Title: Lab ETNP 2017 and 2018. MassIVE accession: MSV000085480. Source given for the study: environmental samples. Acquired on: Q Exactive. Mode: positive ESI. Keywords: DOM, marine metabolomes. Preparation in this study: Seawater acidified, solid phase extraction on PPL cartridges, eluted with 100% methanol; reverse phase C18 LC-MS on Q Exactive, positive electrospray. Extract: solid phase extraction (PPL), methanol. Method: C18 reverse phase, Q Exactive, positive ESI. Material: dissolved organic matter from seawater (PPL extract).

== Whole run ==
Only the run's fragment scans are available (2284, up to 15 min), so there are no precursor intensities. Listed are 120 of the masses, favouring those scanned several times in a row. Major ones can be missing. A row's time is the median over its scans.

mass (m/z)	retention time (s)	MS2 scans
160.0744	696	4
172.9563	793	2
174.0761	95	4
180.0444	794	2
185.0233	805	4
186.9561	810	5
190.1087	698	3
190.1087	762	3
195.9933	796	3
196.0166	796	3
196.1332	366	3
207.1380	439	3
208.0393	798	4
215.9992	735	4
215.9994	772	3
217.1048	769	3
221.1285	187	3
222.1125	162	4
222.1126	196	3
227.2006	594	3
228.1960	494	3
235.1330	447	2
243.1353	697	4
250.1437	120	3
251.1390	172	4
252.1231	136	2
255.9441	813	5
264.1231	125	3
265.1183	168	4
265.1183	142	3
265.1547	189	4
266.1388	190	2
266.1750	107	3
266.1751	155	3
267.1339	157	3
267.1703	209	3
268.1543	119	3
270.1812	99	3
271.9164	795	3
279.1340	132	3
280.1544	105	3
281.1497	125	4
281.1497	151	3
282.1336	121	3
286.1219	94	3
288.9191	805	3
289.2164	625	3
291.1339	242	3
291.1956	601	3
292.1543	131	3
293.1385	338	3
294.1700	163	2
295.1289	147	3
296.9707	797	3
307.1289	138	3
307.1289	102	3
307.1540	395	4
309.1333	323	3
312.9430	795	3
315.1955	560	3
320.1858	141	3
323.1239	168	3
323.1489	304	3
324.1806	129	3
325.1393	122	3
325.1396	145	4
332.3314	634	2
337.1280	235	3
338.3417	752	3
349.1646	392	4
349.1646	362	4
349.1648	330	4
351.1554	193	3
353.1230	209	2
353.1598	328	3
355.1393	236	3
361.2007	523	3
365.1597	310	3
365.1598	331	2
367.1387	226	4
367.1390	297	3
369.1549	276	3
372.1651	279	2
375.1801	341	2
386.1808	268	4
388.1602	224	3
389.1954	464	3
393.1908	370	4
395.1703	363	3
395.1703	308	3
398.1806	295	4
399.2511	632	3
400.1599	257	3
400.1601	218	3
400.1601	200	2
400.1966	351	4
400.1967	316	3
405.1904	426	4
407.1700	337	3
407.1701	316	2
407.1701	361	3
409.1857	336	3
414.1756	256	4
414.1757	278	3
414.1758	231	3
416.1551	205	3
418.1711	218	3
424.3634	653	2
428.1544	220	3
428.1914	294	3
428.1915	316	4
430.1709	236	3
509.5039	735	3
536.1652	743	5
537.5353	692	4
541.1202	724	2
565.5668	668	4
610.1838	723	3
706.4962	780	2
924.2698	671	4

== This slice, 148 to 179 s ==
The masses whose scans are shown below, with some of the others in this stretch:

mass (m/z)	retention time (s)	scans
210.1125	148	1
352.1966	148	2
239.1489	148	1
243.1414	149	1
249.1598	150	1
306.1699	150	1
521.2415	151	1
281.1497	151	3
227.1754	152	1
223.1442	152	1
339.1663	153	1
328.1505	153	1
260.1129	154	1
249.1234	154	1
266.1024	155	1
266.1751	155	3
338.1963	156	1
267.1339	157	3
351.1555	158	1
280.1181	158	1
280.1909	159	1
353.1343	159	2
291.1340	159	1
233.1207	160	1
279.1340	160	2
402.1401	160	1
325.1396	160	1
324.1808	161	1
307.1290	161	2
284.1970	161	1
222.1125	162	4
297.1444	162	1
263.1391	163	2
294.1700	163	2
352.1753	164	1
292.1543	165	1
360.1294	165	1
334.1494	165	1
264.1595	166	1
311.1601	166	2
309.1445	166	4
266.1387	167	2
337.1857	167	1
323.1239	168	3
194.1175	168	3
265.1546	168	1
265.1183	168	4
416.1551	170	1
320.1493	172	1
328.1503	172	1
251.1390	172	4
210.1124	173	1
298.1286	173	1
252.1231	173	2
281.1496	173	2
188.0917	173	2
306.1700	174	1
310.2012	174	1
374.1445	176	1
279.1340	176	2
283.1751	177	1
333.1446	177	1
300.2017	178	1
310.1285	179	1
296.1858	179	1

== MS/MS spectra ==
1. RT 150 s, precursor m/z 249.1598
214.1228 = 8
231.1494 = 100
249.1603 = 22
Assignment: C14H21N2O2+; most likely C14H20N2O2 as [M+H]+. No structure assigned. Estimated probability 0.73.
Peak assignments: 249.1603 C14H21N2O2+ (precursor); 231.1494 C14H19N2O+ (loss of H2O); 214.1228 C14H16NO+ (loss of H2O + NH3)

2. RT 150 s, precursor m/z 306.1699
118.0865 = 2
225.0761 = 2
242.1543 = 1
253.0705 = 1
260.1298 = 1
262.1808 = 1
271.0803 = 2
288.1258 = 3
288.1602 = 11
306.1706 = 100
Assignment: The ion is C17H24NO4+. Estimated probability 0.97.
Peak assignments: 306.1706 C17H24NO4+ (precursor); 288.1602 C17H22NO3+ (loss of H2O); 262.1808 C16H24NO2+ (loss of CO2); 242.1543 C16H20NO+ (loss of CH2O2 + H2O); 118.0865 C5H12NO2+ (loss of C12H12O2)

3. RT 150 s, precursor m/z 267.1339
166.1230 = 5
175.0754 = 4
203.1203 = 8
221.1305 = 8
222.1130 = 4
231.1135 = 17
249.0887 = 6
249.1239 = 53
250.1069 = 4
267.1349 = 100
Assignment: The ion is C13H19N2O4+. Estimated probability 0.95.
Peak assignments: 267.1349 C13H19N2O4+ (precursor); 250.1069 C13H16NO4+ (loss of NH3); 249.1239 C13H17N2O3+ (loss of H2O); 231.1135 C13H15N2O2+ (loss of 2 H2O); 222.1130 C12H16NO3+ (loss of CH3NO); 175.0754 C11H11O2+ (loss of C2H8N2O2); 166.1230 C10H16NO+ (loss of C3H3NO3)

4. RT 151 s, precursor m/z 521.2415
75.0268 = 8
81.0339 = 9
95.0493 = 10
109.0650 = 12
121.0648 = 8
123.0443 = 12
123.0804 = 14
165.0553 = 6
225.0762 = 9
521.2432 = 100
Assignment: Small ions: 123.0804 C8H11O+, 123.0443 C7H7O2+, 121.0648 C8H9O+, 109.0650 C7H9O+, 95.0493 C6H7O+, 81.0339 C5H5O+. Candidate ion formulas, none certain: C24H41O10S+, score 0.17.

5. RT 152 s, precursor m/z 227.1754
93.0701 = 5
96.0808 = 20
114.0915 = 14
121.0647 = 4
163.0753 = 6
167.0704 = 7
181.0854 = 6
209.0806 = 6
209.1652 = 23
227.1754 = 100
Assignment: The ion is C12H23N2O2+. Estimated probability 1.00.
Peak assignments: 227.1754 C12H23N2O2+ (precursor); 209.1652 C12H21N2O+ (loss of H2O); 121.0647 C8H9O+; 114.0915 C6H12NO+ (loss of C6H11NO); 96.0808 C6H10N+ (loss of C6H13NO2); 93.0701 C7H9+ (loss of C5H14N2O2)

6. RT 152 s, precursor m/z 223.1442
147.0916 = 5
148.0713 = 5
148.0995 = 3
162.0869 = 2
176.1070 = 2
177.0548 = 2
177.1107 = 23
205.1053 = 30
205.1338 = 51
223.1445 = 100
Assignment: The ion is C12H19N2O2+.

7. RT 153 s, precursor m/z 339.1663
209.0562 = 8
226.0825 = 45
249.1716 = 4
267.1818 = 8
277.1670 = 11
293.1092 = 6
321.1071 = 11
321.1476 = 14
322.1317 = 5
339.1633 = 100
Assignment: Unassigned.

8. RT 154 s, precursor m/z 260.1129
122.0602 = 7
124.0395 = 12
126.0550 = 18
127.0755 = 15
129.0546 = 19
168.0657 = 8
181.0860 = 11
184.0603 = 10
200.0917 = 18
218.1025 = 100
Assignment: The ion is C11H18NO6+. Estimated probability 0.91.
Peak assignments: 218.1025 C9H16NO5+ (loss of C2H2O); 200.0917 C9H14NO4+ (loss of C2H4O2); 184.0603 C8H10NO4+ (loss of C3H8O2); 181.0860 C10H13O3+ (loss of CH5NO3); 168.0657 C8H10NO3+ (loss of C3H8O3); 129.0546 C6H9O3+ (loss of C5H9NO3); 127.0755 C7H11O2+ (loss of C4H7NO4); 126.0550 C6H8NO2+ (loss of C5H10O4); 124.0395 C6H6NO2+ (loss of C5H12O4); 122.0602 C7H8NO+ (loss of C4H10O5)

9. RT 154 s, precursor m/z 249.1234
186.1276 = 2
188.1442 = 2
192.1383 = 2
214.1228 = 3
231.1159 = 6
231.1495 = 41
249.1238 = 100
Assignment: Tentative composition C13H17N2O3+.

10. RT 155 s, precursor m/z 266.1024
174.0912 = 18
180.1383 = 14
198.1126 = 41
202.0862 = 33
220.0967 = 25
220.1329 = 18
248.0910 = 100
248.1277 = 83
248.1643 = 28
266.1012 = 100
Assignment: C13H16NO5+; most likely C13H15NO5 as [M+H]+. No structure assigned. Estimated probability 0.86.
Peak assignments: 266.1012 C13H16NO5+ (precursor); 248.0910 C13H14NO4+ (loss of H2O); 220.0967 C12H14NO3+ (loss of CH2O2); 202.0862 C12H12NO2+ (loss of CH2O2 + H2O); 174.0912 C11H12NO+ (loss of C2H4O4)

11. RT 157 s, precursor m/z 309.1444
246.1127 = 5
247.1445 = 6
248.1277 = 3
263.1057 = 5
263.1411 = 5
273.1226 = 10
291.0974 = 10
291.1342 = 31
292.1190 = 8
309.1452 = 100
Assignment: The ion is C15H21N2O5+. Estimated probability 0.99.
Peak assignments: 309.1452 C15H21N2O5+ (precursor); 292.1190 C15H18NO5+ (loss of NH3); 291.1342 C15H19N2O4+ (loss of H2O); 273.1226 C15H17N2O3+ (loss of 2 H2O); 248.1277 C14H18NO3+ (loss of CH3NO2); 247.1445 C14H19N2O2+ (loss of CH2O3); 246.1127 C14H16NO3+ (loss of CH5NO2)

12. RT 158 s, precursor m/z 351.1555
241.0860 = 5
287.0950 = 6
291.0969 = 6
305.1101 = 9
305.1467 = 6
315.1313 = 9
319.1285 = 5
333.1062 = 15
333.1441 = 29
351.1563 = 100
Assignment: The ion is C17H23N2O6+. This scan alone may not settle the call. Estimated probability 0.93.
Peak assignments: 351.1563 C17H23N2O6+ (precursor); 333.1441 C17H21N2O5+ (loss of H2O); 319.1285 C16H19N2O5+ (loss of CH4O); 291.0969 C14H15N2O5+ (loss of C3H8O); 241.0860 C15H13O3+

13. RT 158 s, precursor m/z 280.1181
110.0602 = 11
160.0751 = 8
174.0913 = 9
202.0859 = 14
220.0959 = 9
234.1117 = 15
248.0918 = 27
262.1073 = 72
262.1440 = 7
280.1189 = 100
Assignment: The ion is C14H18NO5+. Estimated probability 1.00.
Peak assignments: 280.1189 C14H18NO5+ (precursor); 262.1073 C14H16NO4+ (loss of H2O); 248.0918 C13H14NO4+ (loss of CH4O); 234.1117 C13H16NO3+ (loss of CH2O2); 202.0859 C12H12NO2+ (loss of C2H6O3); 174.0913 C11H12NO+ (loss of C3H6O4); 160.0751 C10H10NO+ (loss of C4H8O4); 110.0602 C6H8NO+ (loss of C8H10O4)

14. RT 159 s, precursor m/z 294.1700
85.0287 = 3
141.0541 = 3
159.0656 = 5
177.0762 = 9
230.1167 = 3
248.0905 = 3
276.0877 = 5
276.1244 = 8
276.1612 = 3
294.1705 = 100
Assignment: Tentative composition C16H24NO4+.

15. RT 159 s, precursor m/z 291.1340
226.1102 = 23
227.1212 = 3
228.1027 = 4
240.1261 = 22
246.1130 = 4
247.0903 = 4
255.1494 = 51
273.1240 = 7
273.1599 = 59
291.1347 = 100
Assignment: Tentative composition C15H19N2O4+.

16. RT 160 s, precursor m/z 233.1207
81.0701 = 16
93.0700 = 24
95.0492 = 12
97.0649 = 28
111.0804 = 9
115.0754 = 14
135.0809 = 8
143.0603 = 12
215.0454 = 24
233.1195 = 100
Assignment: Tentative composition C11H21O3S+. Estimated probability 0.56.
Peak assignments: 233.1195 C11H21O3S+ (precursor); 135.0809 C9H11O+; 115.0754 C6H11O2+ (loss of C5H10OS); 111.0804 C7H11O+ (loss of C4H10O2S); 97.0649 C6H9O+ (loss of C5H12O2S); 95.0492 C6H7O+; 93.0700 C7H9+; 81.0701 C6H9+ (loss of C5H12O3S)

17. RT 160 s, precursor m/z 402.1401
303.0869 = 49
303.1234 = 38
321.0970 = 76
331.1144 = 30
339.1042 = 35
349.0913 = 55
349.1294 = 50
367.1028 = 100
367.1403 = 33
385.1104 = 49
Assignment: C17H24NO10+; most likely C17H20O10 as [M+NH4]+. No structure assigned. Estimated probability 0.94.
Peak assignments: 367.1028 C17H19O9+ (loss of H2O + NH3); 349.0913 C17H17O8+ (loss of 2 H2O + NH3); 321.0970 C16H17O7+; 303.0869 C16H15O6+

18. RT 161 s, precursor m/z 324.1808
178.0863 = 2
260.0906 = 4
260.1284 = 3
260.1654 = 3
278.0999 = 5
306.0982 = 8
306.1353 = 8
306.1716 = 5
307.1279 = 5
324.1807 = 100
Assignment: The ion is C17H26NO5+. Another ion of the same compound would help confirm this.

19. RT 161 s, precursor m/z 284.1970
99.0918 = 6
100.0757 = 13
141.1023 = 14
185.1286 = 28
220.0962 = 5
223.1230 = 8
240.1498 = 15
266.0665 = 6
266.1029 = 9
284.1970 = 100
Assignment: C14H26N3O3+; most likely C14H25N3O3 as [M+H]+. No structure assigned. Estimated probability 0.82.
Peak assignments: 284.1970 C14H26N3O3+ (precursor); 185.1286 C9H17N2O2+ (loss of C5H9NO); 141.1023 C7H13N2O+ (loss of C7H13NO2); 100.0757 C5H10NO+ (loss of C9H16N2O2); 99.0918 C5H11N2+ (loss of C9H15NO3)

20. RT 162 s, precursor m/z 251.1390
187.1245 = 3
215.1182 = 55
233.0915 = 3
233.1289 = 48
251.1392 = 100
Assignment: The ion is C13H19N2O3+. Estimated probability 1.00.
Peak assignments: 251.1392 C13H19N2O3+ (precursor); 233.1289 C13H17N2O2+ (loss of H2O); 215.1182 C13H15N2O+ (loss of 2 H2O)

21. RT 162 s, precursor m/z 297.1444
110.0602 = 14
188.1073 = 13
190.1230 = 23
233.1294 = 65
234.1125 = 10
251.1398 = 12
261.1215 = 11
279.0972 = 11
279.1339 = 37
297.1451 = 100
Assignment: The ion is C14H21N2O5+. Estimated probability 0.99.
Peak assignments: 297.1451 C14H21N2O5+ (precursor); 279.1339 C14H19N2O4+ (loss of H2O); 251.1398 C13H19N2O3+ (loss of CH2O2); 234.1125 C13H16NO3+ (loss of CH5NO2); 233.1294 C13H17N2O2+ (loss of CH2O2 + H2O); 190.1230 C12H16NO+ (loss of C2H5NO4); 188.1073 C12H14NO+ (loss of C2H7NO4); 110.0602 C6H8NO+ (loss of C8H13NO4)

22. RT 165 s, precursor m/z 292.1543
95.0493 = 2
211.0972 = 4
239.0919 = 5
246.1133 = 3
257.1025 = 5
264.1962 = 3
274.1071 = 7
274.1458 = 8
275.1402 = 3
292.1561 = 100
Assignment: C16H22NO4+; most likely C16H21NO4 as [M+H]+. No structure assigned. Estimated probability 0.81.
Chance of each structure for C16H21NO4 [M+H]+: COc1ccc(NC(=O)CC2(CC(=O)O)CCCC2)cc1, p=20%; Cc1cc(NC(=O)CC2(CC(=O)O)CCCC2)ccc1O, p=6%; none of these, p=74%
Peak assignments: 292.1561 C16H22NO4+ (precursor); 246.1133 C14H16NO3+ (loss of C2H6O); 211.0972 C11H15O4+ (loss of C5H7N); 95.0493 C6H7O+ (loss of C10H15NO3)

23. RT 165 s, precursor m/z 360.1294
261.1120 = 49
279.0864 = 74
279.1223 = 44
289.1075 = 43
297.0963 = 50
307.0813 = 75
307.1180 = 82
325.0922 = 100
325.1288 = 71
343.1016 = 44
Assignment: C15H22NO9+; most likely C15H18O9 as [M+NH4]+. No structure assigned. Estimated probability 0.98.
Peak assignments: 343.1016 C15H19O9+ (loss of NH3); 325.0922 C15H17O8+ (loss of H2O + NH3); 307.0813 C15H15O7+ (loss of 2 H2O + NH3); 297.0963 C14H17O7+ (loss of CH5NO2); 279.0864 C14H15O6+

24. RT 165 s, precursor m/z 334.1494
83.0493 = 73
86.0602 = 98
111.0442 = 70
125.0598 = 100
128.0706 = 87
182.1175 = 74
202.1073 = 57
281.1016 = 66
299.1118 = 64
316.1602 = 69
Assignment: The ion is C14H24NO8+. Estimated probability 0.91.
Peak assignments: 299.1118 C14H19O7+ (loss of H2O + NH3); 281.1016 C14H17O6+ (loss of 2 H2O + NH3); 202.1073 C9H16NO4+ (loss of C5H8O4); 182.1175 C10H16NO2+ (loss of C4H8O6); 125.0598 C7H9O2+; 111.0442 C6H7O2+; 83.0493 C5H7O+

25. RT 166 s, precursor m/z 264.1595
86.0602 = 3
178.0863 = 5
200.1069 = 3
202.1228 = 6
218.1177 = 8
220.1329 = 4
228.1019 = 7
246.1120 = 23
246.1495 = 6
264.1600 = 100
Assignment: Tentative composition C15H22NO3+. Estimated probability 0.89.
Peak assignments: 264.1600 C15H22NO3+ (precursor); 246.1495 C15H20NO2+ (loss of H2O); 220.1329 C13H18NO2+ (loss of C2H4O); 218.1177 C13H16NO2+ (loss of C2H6O); 202.1228 C13H16NO+ (loss of C2H6O2); 200.1069 C13H14NO+; 178.0863 C10H12NO2+ (loss of C5H10O); 86.0602 C4H8NO+ (loss of C11H14O2)

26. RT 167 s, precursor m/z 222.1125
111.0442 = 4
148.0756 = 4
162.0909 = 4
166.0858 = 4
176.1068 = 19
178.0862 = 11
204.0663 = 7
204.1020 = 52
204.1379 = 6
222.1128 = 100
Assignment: C12H16NO3+; most likely C12H15NO3 as [M+H]+. No structure assigned. Estimated probability 0.88.
Peak assignments: 222.1128 C12H16NO3+ (precursor); 204.1020 C12H14NO2+ (loss of H2O); 178.0862 C10H12NO2+ (loss of C2H4O); 176.1068 C11H14NO+ (loss of CH2O2); 166.0858 C9H12NO2+ (loss of C3H4O); 162.0909 C10H12NO+ (loss of C2H4O2); 148.0756 C9H10NO+ (loss of C3H6O2); 111.0442 C6H7O2+ (loss of C6H9NO)

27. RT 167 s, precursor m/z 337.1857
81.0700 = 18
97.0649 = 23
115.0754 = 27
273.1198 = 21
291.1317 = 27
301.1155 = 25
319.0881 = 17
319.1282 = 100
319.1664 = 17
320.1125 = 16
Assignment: Small ions: 115.0754 C6H11O2+, 97.0649 C6H9O+, 81.0700 C6H9+.

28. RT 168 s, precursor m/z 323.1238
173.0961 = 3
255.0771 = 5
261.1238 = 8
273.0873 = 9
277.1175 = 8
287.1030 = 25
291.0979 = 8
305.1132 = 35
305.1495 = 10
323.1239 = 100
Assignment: C15H19N2O6+; most likely C15H18N2O6 as [M+H]+. No structure assigned. Estimated probability 0.87.
Peak assignments: 323.1239 C15H19N2O6+ (precursor); 305.1132 C15H17N2O5+ (loss of H2O); 291.0979 C14H15N2O5+ (loss of CH4O); 287.1030 C15H15N2O4+ (loss of 2 H2O); 277.1175 C14H17N2O4+ (loss of CH2O2); 273.0873 C14H13N2O4+; 261.1238 C14H17N2O3+ (loss of CH2O3); 255.0771 C14H11N2O3+; 173.0961 C12H13O+ (loss of C3H6N2O5)

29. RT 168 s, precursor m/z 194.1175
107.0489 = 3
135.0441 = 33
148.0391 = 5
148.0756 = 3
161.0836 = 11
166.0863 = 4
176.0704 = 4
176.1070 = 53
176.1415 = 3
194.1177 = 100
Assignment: C11H16NO2+; most likely C11H15NO2 as [M+H]+. No structure assigned. Estimated probability 0.93.
Peak assignments: 194.1177 C11H16NO2+ (precursor); 176.1070 C11H14NO+ (loss of H2O); 166.0863 C9H12NO2+ (loss of C2H4); 161.0836 C10H11NO+•; 148.0756 C9H10NO+ (loss of C2H6O); 135.0441 C8H7O2+ (loss of C3H9N); 107.0489 C7H7O+ (loss of C4H9NO)

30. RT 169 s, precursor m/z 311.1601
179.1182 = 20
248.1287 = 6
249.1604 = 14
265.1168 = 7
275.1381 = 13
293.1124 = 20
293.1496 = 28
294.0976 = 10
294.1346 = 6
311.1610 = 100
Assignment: Tentative composition C15H23N2O5+. Estimated probability 0.65.
Peak assignments: 311.1610 C15H23N2O5+ (precursor); 294.1346 C15H20NO5+ (loss of NH3); 293.1496 C15H21N2O4+ (loss of H2O); 249.1604 C14H21N2O2+ (loss of CH2O3); 248.1287 C14H18NO3+ (loss of CH5NO2); 179.1182 C10H15N2O+ (loss of C5H8O4)

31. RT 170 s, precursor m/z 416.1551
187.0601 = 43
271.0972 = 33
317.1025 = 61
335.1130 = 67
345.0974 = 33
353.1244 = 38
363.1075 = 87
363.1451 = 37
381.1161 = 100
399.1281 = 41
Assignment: C18H26NO10+; most likely C18H22O10 as [M+NH4]+. No structure assigned. Estimated probability 0.95.
Peak assignments: 399.1281 C18H23O10+ (loss of NH3); 363.1075 C18H19O8+ (loss of 2 H2O + NH3); 353.1244 C17H21O8+ (loss of CH5NO2); 345.0974 C18H17O7+; 335.1130 C17H19O7+; 317.1025 C17H17O6+; 271.0972 C16H15O4+; 187.0601 C8H11O5+

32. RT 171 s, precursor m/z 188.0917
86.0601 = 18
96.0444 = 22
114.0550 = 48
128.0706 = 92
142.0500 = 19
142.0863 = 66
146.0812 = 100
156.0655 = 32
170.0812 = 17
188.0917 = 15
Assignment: C8H14NO4+; most likely C8H13NO4 as [M+H]+. No structure assigned. This scan alone may not settle the call. Estimated probability 0.83.
Chance of each structure for C8H13NO4 [M+H]+: methyl (2S,4R)-1-acetyl-4-hydroxypyrrolidine-2-carboxylate, COC(=O)C1CC(O)CN1C(C)=O, p=8%; methyl (Z)-2-acetamido-4-methoxybut-2-enoate, COCC=C(NC(C)=O)C(=O)OC, p=6%; none of these, p=86%
Peak assignments: 188.0917 C8H14NO4+ (precursor); 170.0812 C8H12NO3+ (loss of H2O); 156.0655 C7H10NO3+ (loss of CH4O); 146.0812 C6H12NO3+ (loss of C2H2O); 142.0863 C7H12NO2+ (loss of CH2O2); 142.0500 C6H8NO3+ (loss of C2H6O); 128.0706 C6H10NO2+ (loss of C2H4O2); 114.0550 C5H8NO2+ (loss of C3H6O2); 96.0444 C5H6NO+ (loss of C3H8O3); 86.0601 C4H8NO+ (loss of C4H6O3)

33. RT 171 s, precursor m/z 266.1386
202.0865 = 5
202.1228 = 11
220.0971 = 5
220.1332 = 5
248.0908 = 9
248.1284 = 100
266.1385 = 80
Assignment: Reads as calcium adduct ion (CaC11H25NO2Na+). Estimated probability 0.70.

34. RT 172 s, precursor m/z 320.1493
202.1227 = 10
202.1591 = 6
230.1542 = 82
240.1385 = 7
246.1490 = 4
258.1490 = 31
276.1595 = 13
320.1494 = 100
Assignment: C17H22NO5+; most likely C17H21NO5 as [M+H]+. No structure assigned. Estimated probability 0.89.
Peak assignments: 320.1494 C17H22NO5+ (precursor); 276.1595 C16H22NO3+ (loss of CO2); 258.1490 C16H20NO2+ (loss of CH2O3); 246.1490 C15H20NO2+ (loss of C2H2O3); 240.1385 C16H18NO+ (loss of CH4O4); 230.1542 C15H20NO+ (loss of C2H2O4); 202.1591 C14H20N+ (loss of C3H2O5); 202.1227 C13H16NO+ (loss of C4H6O4)

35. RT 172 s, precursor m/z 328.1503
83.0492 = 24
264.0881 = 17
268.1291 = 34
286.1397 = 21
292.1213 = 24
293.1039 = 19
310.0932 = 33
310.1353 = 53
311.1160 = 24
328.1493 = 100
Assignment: Precursor loses C2H2O to 286.1397, C2H4O2 to 268.1291. Small ions: 83.0492 C5H7O+.

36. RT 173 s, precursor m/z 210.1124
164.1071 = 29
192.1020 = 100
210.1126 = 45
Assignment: C11H16NO3+; most likely C11H15NO3 as [M+H]+. No structure assigned. Estimated probability 0.97.
Peak assignments: 210.1126 C11H16NO3+ (precursor); 192.1020 C11H14NO2+ (loss of H2O); 164.1071 C10H14NO+ (loss of CH2O2)

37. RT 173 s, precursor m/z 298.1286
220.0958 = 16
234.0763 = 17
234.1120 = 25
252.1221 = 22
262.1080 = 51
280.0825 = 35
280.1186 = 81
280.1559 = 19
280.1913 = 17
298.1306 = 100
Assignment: The ion is C14H20NO6+. Estimated probability 0.96.
Chance of each structure for C14H19NO6 [M+H]+: CC(=CC=CCC(=O)O)C1CNC(C(=O)O)C1CC(=O)O, p=7%; O=C(O)CCCC(NCCc1ccc(O)c(O)c1)C(=O)O, p=4%; none of these, p=89%
Peak assignments: 298.1306 C14H20NO6+ (precursor); 280.1186 C14H18NO5+ (loss of H2O); 262.1080 C14H16NO4+ (loss of 2 H2O); 234.1120 C13H16NO3+ (loss of CH2O2 + H2O); 234.0763 C12H12NO4+

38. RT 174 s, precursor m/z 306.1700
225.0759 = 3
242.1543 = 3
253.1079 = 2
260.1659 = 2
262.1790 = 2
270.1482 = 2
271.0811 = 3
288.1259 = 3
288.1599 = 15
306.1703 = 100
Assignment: The ion is C17H24NO4+. Estimated probability 0.98.
Peak assignments: 306.1703 C17H24NO4+ (precursor); 288.1599 C17H22NO3+ (loss of H2O); 270.1482 C17H20NO2+ (loss of 2 H2O); 242.1543 C16H20NO+ (loss of CH2O2 + H2O)

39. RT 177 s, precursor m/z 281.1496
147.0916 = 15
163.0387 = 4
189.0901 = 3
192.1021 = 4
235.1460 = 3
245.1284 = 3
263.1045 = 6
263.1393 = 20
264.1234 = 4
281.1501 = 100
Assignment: The ion is C14H21N2O4+. Estimated probability 0.94.
Peak assignments: 281.1501 C14H21N2O4+ (precursor); 264.1234 C14H18NO4+ (loss of NH3); 263.1393 C14H19N2O3+ (loss of H2O); 245.1284 C14H17N2O2+ (loss of 2 H2O); 192.1021 C11H14NO2+ (loss of C3H7NO2); 163.0387 C9H7O3+ (loss of C5H14N2O); 147.0916 C9H11N2+ (loss of C5H10O4)

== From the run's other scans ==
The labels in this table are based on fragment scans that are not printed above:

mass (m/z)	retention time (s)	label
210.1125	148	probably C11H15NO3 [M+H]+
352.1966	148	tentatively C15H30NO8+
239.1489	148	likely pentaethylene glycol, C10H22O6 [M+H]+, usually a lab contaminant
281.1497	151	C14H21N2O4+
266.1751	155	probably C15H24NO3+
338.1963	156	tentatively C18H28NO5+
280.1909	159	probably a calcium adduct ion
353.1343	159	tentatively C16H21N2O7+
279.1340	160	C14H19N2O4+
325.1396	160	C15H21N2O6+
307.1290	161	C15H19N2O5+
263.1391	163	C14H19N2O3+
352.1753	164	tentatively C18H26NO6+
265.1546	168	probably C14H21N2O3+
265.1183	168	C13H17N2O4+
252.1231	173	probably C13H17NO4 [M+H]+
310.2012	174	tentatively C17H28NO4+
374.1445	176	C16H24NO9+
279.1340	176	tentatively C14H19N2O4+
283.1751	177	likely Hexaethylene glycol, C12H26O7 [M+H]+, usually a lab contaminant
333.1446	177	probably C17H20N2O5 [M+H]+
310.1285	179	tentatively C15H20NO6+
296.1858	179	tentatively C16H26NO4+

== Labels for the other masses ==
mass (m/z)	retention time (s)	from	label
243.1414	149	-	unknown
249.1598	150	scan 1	probably C14H20N2O2 [M+H]+
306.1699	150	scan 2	C17H24NO4+
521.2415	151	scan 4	unknown
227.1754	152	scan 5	C12H23N2O2+
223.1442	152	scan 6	probably C12H19N2O2+
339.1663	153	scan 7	unknown
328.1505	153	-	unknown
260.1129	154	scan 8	C11H18NO6+
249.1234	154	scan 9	tentatively C13H17N2O3+
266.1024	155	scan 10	probably C13H15NO5 [M+H]+
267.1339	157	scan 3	C13H19N2O4+
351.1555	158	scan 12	probably C17H23N2O6+
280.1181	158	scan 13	C14H18NO5+
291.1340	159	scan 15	tentatively C15H19N2O4+
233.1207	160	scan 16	tentatively C11H21O3S+
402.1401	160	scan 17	probably C17H20O10 [M+NH4]+
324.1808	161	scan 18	probably C17H26NO5+
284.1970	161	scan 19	probably C14H25N3O3 [M+H]+
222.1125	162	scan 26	probably C12H15NO3 [M+H]+
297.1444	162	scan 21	C14H21N2O5+
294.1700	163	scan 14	tentatively C16H24NO4+
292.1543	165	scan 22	probably C16H21NO4 [M+H]+
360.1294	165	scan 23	probably C15H18O9 [M+NH4]+
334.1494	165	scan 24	C14H24NO8+
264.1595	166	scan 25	tentatively C15H22NO3+
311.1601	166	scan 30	tentatively C15H23N2O5+
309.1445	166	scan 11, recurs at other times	C15H21N2O5+ (perhaps background, or a peak's tail)
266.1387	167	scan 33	probably a calcium adduct ion
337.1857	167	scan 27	unknown
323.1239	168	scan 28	probably C15H18N2O6 [M+H]+
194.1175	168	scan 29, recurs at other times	probably C11H15NO2 [M+H]+ (perhaps background, or a peak's tail)
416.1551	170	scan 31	probably C18H22O10 [M+NH4]+
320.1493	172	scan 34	probably C17H21NO5 [M+H]+
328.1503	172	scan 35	unknown
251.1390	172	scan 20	C13H19N2O3+
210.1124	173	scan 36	probably C11H15NO3 [M+H]+
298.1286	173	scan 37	C14H20NO6+
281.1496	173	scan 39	C14H21N2O4+
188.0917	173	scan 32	probably C8H13NO4 [M+H]+
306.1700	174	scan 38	C17H24NO4+
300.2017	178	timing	probably [M+NH4]+ of the molecule that gives 283.1751 (likely Hexaethylene glycol), usually a lab contaminant

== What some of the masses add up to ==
- At 177 s, 2 masses probably come from one molecule, likely Hexaethylene glycol (C12H26O7), usually a lab contaminant: 283.1751 [M+H]+ and 300.2017 [M+NH4]+.